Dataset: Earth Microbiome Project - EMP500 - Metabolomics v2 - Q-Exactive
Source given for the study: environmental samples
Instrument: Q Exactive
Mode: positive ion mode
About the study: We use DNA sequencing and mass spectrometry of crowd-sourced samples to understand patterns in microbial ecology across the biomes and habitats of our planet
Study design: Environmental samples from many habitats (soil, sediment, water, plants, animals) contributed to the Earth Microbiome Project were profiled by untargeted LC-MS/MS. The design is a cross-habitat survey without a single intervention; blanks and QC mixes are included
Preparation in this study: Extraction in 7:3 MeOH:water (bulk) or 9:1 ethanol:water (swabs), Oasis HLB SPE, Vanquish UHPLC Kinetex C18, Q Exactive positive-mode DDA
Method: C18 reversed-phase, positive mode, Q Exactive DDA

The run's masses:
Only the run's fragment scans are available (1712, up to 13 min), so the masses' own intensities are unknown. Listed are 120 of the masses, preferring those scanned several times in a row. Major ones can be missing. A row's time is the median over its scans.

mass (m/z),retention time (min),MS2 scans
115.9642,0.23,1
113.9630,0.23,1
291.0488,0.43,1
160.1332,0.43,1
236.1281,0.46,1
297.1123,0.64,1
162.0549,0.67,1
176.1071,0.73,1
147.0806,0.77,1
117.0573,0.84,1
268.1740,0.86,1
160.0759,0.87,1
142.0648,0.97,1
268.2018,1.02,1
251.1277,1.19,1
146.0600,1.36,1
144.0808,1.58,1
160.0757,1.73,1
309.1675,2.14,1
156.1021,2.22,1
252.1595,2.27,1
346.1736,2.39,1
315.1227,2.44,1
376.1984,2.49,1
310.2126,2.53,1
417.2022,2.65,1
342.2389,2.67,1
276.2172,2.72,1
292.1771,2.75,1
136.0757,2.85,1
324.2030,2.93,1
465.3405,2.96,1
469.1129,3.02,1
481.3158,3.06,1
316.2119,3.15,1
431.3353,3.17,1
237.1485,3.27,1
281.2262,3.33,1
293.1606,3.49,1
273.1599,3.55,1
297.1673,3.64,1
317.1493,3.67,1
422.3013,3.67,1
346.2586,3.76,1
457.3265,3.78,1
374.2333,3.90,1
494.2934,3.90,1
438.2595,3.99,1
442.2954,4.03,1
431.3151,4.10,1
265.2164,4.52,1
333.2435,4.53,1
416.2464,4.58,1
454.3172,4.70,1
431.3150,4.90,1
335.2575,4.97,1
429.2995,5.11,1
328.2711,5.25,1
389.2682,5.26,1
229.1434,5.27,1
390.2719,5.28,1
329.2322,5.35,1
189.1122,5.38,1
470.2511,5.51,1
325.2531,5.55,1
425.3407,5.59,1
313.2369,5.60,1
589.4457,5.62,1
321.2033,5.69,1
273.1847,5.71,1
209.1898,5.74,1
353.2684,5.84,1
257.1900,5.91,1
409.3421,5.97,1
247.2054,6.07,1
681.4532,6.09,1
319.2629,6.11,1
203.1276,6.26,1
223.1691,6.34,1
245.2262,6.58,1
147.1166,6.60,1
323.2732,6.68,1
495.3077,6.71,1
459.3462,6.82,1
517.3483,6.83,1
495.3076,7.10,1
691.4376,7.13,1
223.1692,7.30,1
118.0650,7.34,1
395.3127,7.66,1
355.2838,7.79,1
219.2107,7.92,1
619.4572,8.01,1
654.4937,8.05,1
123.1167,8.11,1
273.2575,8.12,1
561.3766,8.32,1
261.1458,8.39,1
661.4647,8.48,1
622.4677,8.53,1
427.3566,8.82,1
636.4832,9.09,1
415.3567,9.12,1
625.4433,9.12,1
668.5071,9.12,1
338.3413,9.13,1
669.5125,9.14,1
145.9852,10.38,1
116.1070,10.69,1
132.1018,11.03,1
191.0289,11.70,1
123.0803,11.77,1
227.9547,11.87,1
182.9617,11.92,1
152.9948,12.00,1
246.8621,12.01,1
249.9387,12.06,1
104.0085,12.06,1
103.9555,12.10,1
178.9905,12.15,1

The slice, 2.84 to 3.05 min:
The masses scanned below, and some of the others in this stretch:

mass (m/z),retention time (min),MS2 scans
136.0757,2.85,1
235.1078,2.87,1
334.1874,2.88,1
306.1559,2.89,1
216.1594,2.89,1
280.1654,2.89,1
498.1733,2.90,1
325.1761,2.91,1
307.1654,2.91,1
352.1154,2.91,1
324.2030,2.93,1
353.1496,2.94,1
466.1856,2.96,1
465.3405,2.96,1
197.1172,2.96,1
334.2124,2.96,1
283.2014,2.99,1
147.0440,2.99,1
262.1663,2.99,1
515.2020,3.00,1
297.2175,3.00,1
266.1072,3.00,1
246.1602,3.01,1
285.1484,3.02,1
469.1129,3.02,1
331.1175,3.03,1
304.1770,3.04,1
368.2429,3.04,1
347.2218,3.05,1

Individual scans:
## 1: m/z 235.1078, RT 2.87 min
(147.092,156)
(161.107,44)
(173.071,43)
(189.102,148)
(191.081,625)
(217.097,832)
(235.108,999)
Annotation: The ion is C12H15N2O3+.
Assigned peaks: 147.092: C9H11N2+ loss of C3H4O3 | 161.107: C10H13N2+ loss of C2H2O3 | 173.071: C10H9N2O+ loss of C2H6O2 | 189.102: C11H13N2O+ loss of CH2O2 | 191.081: C10H11N2O2+ loss of C2H4O | 217.097: C12H13N2O2+ loss of H2O | 235.108: precursor

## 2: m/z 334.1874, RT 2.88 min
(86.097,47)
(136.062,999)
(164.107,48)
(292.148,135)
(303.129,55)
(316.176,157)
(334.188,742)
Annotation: Likely formula C16H23N5O3 ([M+H]+, ion C16H24N5O3+).
Possible structures for C16H23N5O3 [M+H]+ (probability): O=C(O)CCCCCCCCCC(=O)Nc1ncnc2nc[nH]c12 (in silico) (0.22) | something else (0.78)
Assigned peaks: 86.097: C5H12N+ | 136.062: C5H6N5+ loss of C11H18O3 | 164.107: C10H14NO+ loss of C6H10N4O2 | 316.176: C16H22N5O2+ loss of H2O | 334.188: precursor

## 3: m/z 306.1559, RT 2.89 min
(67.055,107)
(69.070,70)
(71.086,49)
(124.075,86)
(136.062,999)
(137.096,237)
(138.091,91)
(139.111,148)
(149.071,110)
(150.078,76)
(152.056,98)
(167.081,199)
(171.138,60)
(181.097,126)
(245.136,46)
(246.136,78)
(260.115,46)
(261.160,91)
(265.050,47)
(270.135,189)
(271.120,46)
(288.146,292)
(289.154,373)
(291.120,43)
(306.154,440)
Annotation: Ion formula probably C14H20N5O3+.
Assigned peaks: 67.055: C5H7+ | 69.070: C5H9+ | 71.086: C5H11+ | 124.075: C7H10NO+ loss of C7H10N4O2 | 136.062: C5H6N5+ loss of C9H14O3 | 137.096: C9H13O+ loss of C5H7N5O2 | 138.091: C8H12NO+ loss of C6H8N4O2 | 139.111: C9H15O+ loss of C5H5N5O2 | 149.071: C8H9N2O+ loss of C6H11N3O2 | 150.078: C6H8N5+ loss of C8H12O3 | 152.056: C5H6N5O+ loss of C9H14O2 | 167.081: C8H11N2O2+ loss of C6H9N3O | 181.097: C9H13N2O2+ loss of C5H7N3O | 260.115: C12H14N5O2+ loss of C2H6O | 270.135: C14H16N5O+ loss of 2 H2O | 288.146: C14H18N5O2+ loss of H2O | 306.154: precursor

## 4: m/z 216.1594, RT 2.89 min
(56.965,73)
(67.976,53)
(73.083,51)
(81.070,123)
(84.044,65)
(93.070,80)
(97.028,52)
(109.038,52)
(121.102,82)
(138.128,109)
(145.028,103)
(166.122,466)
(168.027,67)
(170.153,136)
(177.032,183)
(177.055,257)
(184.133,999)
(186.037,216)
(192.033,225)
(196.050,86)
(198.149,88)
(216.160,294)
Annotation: Likely formula C11H21NO3 ([M+H]+, ion C11H22NO3+).
Assigned peaks: 81.070: C6H9+ loss of C5H13NO3 | 84.044: C4H6NO+ loss of C7H16O2 | 93.070: C7H9+ | 97.028: C5H5O2+ | 138.128: C9H16N+ loss of C2H6O3 | 166.122: C10H16NO+ | 170.153: C10H20NO+ loss of CH2O2 | 184.133: C10H18NO2+ loss of CH4O | 198.149: C11H20NO2+ loss of H2O | 216.160: precursor

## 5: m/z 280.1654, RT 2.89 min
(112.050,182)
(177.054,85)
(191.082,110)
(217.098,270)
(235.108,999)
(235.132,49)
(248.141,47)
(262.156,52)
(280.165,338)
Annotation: Ion formula probably C14H22N3O3+.
Assigned peaks: 112.050: C4H6N3O+ loss of C10H16O2 | 177.054: C10H9O3+ loss of C4H13N3 | 191.082: C10H11N2O2+ loss of C4H11NO | 217.098: C12H13N2O2+ | 235.108: C12H15N2O3+ loss of C2H7N | 280.165: precursor

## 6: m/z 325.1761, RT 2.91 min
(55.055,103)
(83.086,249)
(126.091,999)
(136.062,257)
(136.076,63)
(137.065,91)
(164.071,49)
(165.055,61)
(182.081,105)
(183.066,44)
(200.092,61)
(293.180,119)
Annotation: Ion formula probably C16H25N2O5+.
Assigned peaks: 55.055: C4H7+ | 83.086: C6H11+ | 126.091: C7H12NO+ loss of C9H13NO4 | 136.076: C8H10NO+ loss of C8H15NO4 | 164.071: C9H10NO2+ loss of C7H15NO3 | 165.055: C9H9O3+ loss of C7H16N2O2 | 182.081: C9H12NO3+ loss of C7H13NO2 | 183.066: C9H11O4+ loss of C7H14N2O | 200.092: C9H14NO4+ loss of C7H11NO

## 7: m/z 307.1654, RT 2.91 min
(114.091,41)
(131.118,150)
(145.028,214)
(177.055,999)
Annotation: [M+H]+, C16H22N2O4, COc1cc(C=CC(=O)NCCCCNC(C)=O)ccc1O, N-(4-acetamidobutyl)-3-(4-hydroxy-3-methoxyphenyl)prop-2-enamide [level 2].
Assigned peaks: 114.091: C6H12NO+ from *CCCCNC(C)=O | 131.118: C6H15N2O+ from *NCCCCNC(C)=O | 145.028: C9H5O2+ loss of C7H18N2O2 | 177.055: C10H9O3+ feruloyl acylium

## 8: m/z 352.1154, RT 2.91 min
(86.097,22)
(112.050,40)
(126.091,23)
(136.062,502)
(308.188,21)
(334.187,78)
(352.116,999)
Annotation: The ion is C18H19NNaO5+. This ion alone may not settle the call.

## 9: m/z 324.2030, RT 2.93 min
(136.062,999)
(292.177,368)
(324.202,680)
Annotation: Precursor loses CH4O to 292.177. Ranked ion formulas (unconfirmed): C15H26N5O3+ 0.74. The first would be C15H25N5O3 as [M+H]+. If C15H26N5O3+: fragments: 292.177 C14H22N5O2+, 136.062 C5H6N5+.

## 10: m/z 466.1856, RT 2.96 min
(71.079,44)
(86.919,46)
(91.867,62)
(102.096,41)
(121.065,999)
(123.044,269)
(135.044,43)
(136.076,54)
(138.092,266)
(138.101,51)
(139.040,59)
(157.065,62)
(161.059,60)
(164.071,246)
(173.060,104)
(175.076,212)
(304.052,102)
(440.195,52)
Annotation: Likely formula C26H27NO7 ([M+H]+, ion C26H28NO7+).
Possible structures for C26H27NO7 [M+H]+ (probability): O=C(NCCc1ccc(O)cc1)C1Cc2cc(O)c(O)cc2C(c2ccc(O)c(O)c2)C1CO (in silico) (0.13) | something else (0.87)
Assigned peaks: 121.065: C8H9O+ | 123.044: C7H7O2+ | 135.044: C8H7O2+ | 136.076: C8H10NO+ | 138.092: C8H12NO+ | 139.040: C7H7O3+ | 157.065: C11H9O+ | 161.059: C10H9O2+ | 164.071: C9H10NO2+ | 173.060: C11H9O2+ | 175.076: C11H11O2+

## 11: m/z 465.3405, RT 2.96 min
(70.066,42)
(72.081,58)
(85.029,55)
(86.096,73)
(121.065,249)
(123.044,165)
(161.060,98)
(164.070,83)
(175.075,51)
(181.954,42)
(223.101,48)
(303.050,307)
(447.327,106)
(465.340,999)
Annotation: Low-mass fragments fit 123.044 C7H7O2+, 121.065 C8H9O+, 86.096 C5H12N+, 85.029 C4H5O2+, 72.081 C4H10N+, 70.066 C4H8N+.

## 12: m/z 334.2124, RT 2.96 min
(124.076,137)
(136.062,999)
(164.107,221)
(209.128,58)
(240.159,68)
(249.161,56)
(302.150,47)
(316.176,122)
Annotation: The ion is C18H28N3O3+. This scan alone may not settle the call.

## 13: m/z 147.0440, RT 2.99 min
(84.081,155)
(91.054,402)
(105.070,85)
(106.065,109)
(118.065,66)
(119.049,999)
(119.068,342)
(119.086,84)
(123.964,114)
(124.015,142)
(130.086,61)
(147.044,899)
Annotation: Precursor loses CO to 119.049. Low-mass fragments fit 91.054 C7H7+, 84.081 C5H10N+.

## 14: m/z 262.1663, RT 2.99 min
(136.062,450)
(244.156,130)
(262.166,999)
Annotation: Likely CCCCCC=CCNc1nc2[nH]cnc2c(=O)[nH]1 (C13H19N5O, [M+H]+).
Possible structures for C13H19N5O [M+H]+ (probability): CCCCCC=CCNc1nc2[nH]cnc2c(=O)[nH]1 (0.75) | N-(7H-purin-6-yl)octanamide, CCCCCCCC(=O)Nc1ncnc2nc[nH]c12 (0.05) | something else (0.20)
Assigned peaks: 136.062: C5H6N5+ loss of C8H14O | 244.156: C13H18N5+ loss of H2O | 262.166: precursor

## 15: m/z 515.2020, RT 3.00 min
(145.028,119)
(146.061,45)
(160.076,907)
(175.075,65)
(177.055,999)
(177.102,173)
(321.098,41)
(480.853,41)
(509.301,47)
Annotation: Likely formula C26H30N2O9 ([M+H]+, ion C26H31N2O9+).
Possible structures for C26H30N2O9 [M+H]+ (probability): N-[2-[5-(beta-d-glucosyloxy)-1h-indol-3-yl]ethyl]ferulamid, COc1cc(C=CC(=O)NCCc2c[nH]c3ccc(OC4OC(CO)C(O)C(O)C4O)cc23)ccc1O (0.28) | COc1cc(C=CC(=O)NCCc2c[nH]c3ccc(O)cc23)ccc1OC1OC(CO)C(O)C(O)C1O (in silico) (0.12) | something else (0.60)
Assigned peaks: 145.028: C9H5O2+ | 146.061: C9H8NO+ | 160.076: C10H10NO+ | 175.075: C11H11O2+ | 177.055: C10H9O3+ | 177.102: C10H13N2O+ | 321.098: C16H17O7+ loss of C10H14N2O2

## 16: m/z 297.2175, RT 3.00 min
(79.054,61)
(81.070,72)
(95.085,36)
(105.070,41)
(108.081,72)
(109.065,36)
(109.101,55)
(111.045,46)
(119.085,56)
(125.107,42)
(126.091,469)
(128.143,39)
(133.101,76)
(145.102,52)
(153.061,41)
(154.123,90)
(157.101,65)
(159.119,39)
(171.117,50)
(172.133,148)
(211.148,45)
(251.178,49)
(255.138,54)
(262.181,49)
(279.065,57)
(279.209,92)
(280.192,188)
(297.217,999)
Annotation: Likely formula C16H28N2O3 ([M+H]+, ion C16H29N2O3+).
Assigned peaks: 79.054: C6H7+ | 81.070: C6H9+ | 95.085: C7H11+ | 105.070: C8H9+ loss of C8H20N2O3 | 108.081: C7H10N+ loss of C9H19NO3 | 109.065: C7H9O+ loss of C9H20N2O2 | 109.101: C8H13+ loss of C8H16N2O3 | 111.045: C6H7O2+ loss of C10H22N2O | 119.085: C9H11+ loss of C7H18N2O3 | 125.107: C7H13N2+ loss of C9H16O3 | 126.091: C7H12NO+ loss of C9H17NO2 | 128.143: C8H18N+ loss of C8H11NO3 | 145.102: C11H13+ | 154.123: C9H16NO+ loss of C7H13NO2 | 157.101: C12H13+ | 171.117: C13H15+ | 172.133: C9H18NO2+ loss of C7H11NO | 297.217: precursor

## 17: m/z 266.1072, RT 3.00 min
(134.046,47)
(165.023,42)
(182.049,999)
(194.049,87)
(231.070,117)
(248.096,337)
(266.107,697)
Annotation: Likely CSc1nc(NCC=C(C)CO)c2[nH]cnc2n1 (C11H15N5OS, [M+H]+). Likely class: Imidazopyrimidines.
Possible structures for C11H15N5OS [M+H]+ (probability): CSc1nc(NCC=C(C)CO)c2[nH]cnc2n1 (0.80) | something else (0.20)
Assigned peaks: 134.046: C5H4N5+ loss of C6H12OS | 165.023: C6H5N4S+ from *c1nc(SC)nc2nc[nH]c12 | 182.049: C6H8N5S+ from *Nc1nc(SC)nc2nc[nH]c12 | 194.049: C7H8N5S+ from *CNc1nc(SC)nc2nc[nH]c12 | 231.070: C11H11N4S+ loss of H2O + NH3 | 248.096: C11H14N5S+ loss of H2O | 266.107: precursor

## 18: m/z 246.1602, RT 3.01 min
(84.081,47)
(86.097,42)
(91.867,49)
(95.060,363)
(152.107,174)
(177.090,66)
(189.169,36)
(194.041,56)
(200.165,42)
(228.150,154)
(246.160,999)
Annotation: The ion is C14H20N3O+.
Assigned peaks: 84.081: C5H10N+ loss of C9H10N2O | 86.097: C5H12N+ loss of C9H8N2O | 95.060: C5H7N2+ loss of C9H13NO | 152.107: C9H14NO+ loss of C5H6N2 | 177.090: C9H11N3O+• | 228.150: C14H18N3+ loss of H2O | 246.160: precursor

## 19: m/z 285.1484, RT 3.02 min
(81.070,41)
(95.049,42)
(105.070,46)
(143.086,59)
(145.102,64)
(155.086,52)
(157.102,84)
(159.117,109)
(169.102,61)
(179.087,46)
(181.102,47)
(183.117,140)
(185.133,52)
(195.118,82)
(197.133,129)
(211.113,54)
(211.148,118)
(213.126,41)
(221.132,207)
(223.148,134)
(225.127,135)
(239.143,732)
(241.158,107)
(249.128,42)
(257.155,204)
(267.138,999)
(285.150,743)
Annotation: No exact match. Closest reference: 9-hydroxy-7-(2-hydroxypropan-2-yl)-1,4a-dimethyl-2,3,4,9,10,10a-hexahydrophenanthrene-1-carboxylic acid, CC(C)(O)c1ccc2c(c1)C(O)CC1C(C)(C(=O)O)CCCC21C ([M+H-H2O]+ 315.1955), shifted by -30.0470 (-C2H6). That gives C18H21O3+. The scaffold is a hypothesis.
Assigned peaks: 145.102: C11H13+ loss of C7H8O3 | 155.086: C12H11+ loss of C6H10O3 | 157.102: C12H13+ loss of C6H8O3 | 169.102: C13H13+ loss of C5H8O3 | 181.102: C14H13+ loss of C4H8O3 | 183.117: C14H15+ loss of C4H6O3 | 211.148: C16H19+ loss of C2H2O3 | 221.132: C17H17+ loss of CH2O2 + H2O | 239.143: C17H19O+ loss of CH2O2 | 249.128: C18H17O+ loss of 2 H2O | 267.138: C18H19O2+ loss of H2O | 285.150: precursor

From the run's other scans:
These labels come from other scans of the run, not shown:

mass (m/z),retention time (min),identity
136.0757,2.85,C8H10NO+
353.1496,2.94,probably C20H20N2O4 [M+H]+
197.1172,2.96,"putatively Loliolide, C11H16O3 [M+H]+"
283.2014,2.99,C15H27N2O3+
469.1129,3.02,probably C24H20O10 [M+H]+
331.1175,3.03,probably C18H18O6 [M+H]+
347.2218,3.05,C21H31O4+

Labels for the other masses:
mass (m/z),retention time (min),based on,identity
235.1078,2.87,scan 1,C12H15N2O3+
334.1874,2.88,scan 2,probably C16H23N5O3 [M+H]+
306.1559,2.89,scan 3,tentatively C14H20N5O3+
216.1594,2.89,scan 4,probably C11H21NO3 [M+H]+
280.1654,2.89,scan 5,tentatively C14H22N3O3+
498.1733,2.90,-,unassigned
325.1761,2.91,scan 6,tentatively C16H25N2O5+
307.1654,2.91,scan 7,"putatively N-(4-acetamidobutyl)-3-(4-hydroxy-3-methoxyphenyl)prop-2-enamide, C16H22N2O4 [M+H]+"
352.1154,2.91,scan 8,probably C18H19NNaO5+
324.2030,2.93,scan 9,unassigned
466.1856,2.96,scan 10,probably C26H27NO7 [M+H]+
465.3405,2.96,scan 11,unassigned
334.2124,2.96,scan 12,probably C18H28N3O3+
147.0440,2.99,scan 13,unassigned
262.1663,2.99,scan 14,"likely CCCCCC=CCNc1nc2[nH]cnc2c(=O)[nH]1, C13H19N5O [M+H]+"
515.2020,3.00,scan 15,probably C26H30N2O9 [M+H]+
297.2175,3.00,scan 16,probably C16H28N2O3 [M+H]+
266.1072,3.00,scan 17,"likely CSc1nc(NCC=C(C)CO)c2[nH]cnc2n1, C11H15N5OS [M+H]+"
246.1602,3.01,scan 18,C14H20N3O+
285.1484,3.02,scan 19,C18H21O3+
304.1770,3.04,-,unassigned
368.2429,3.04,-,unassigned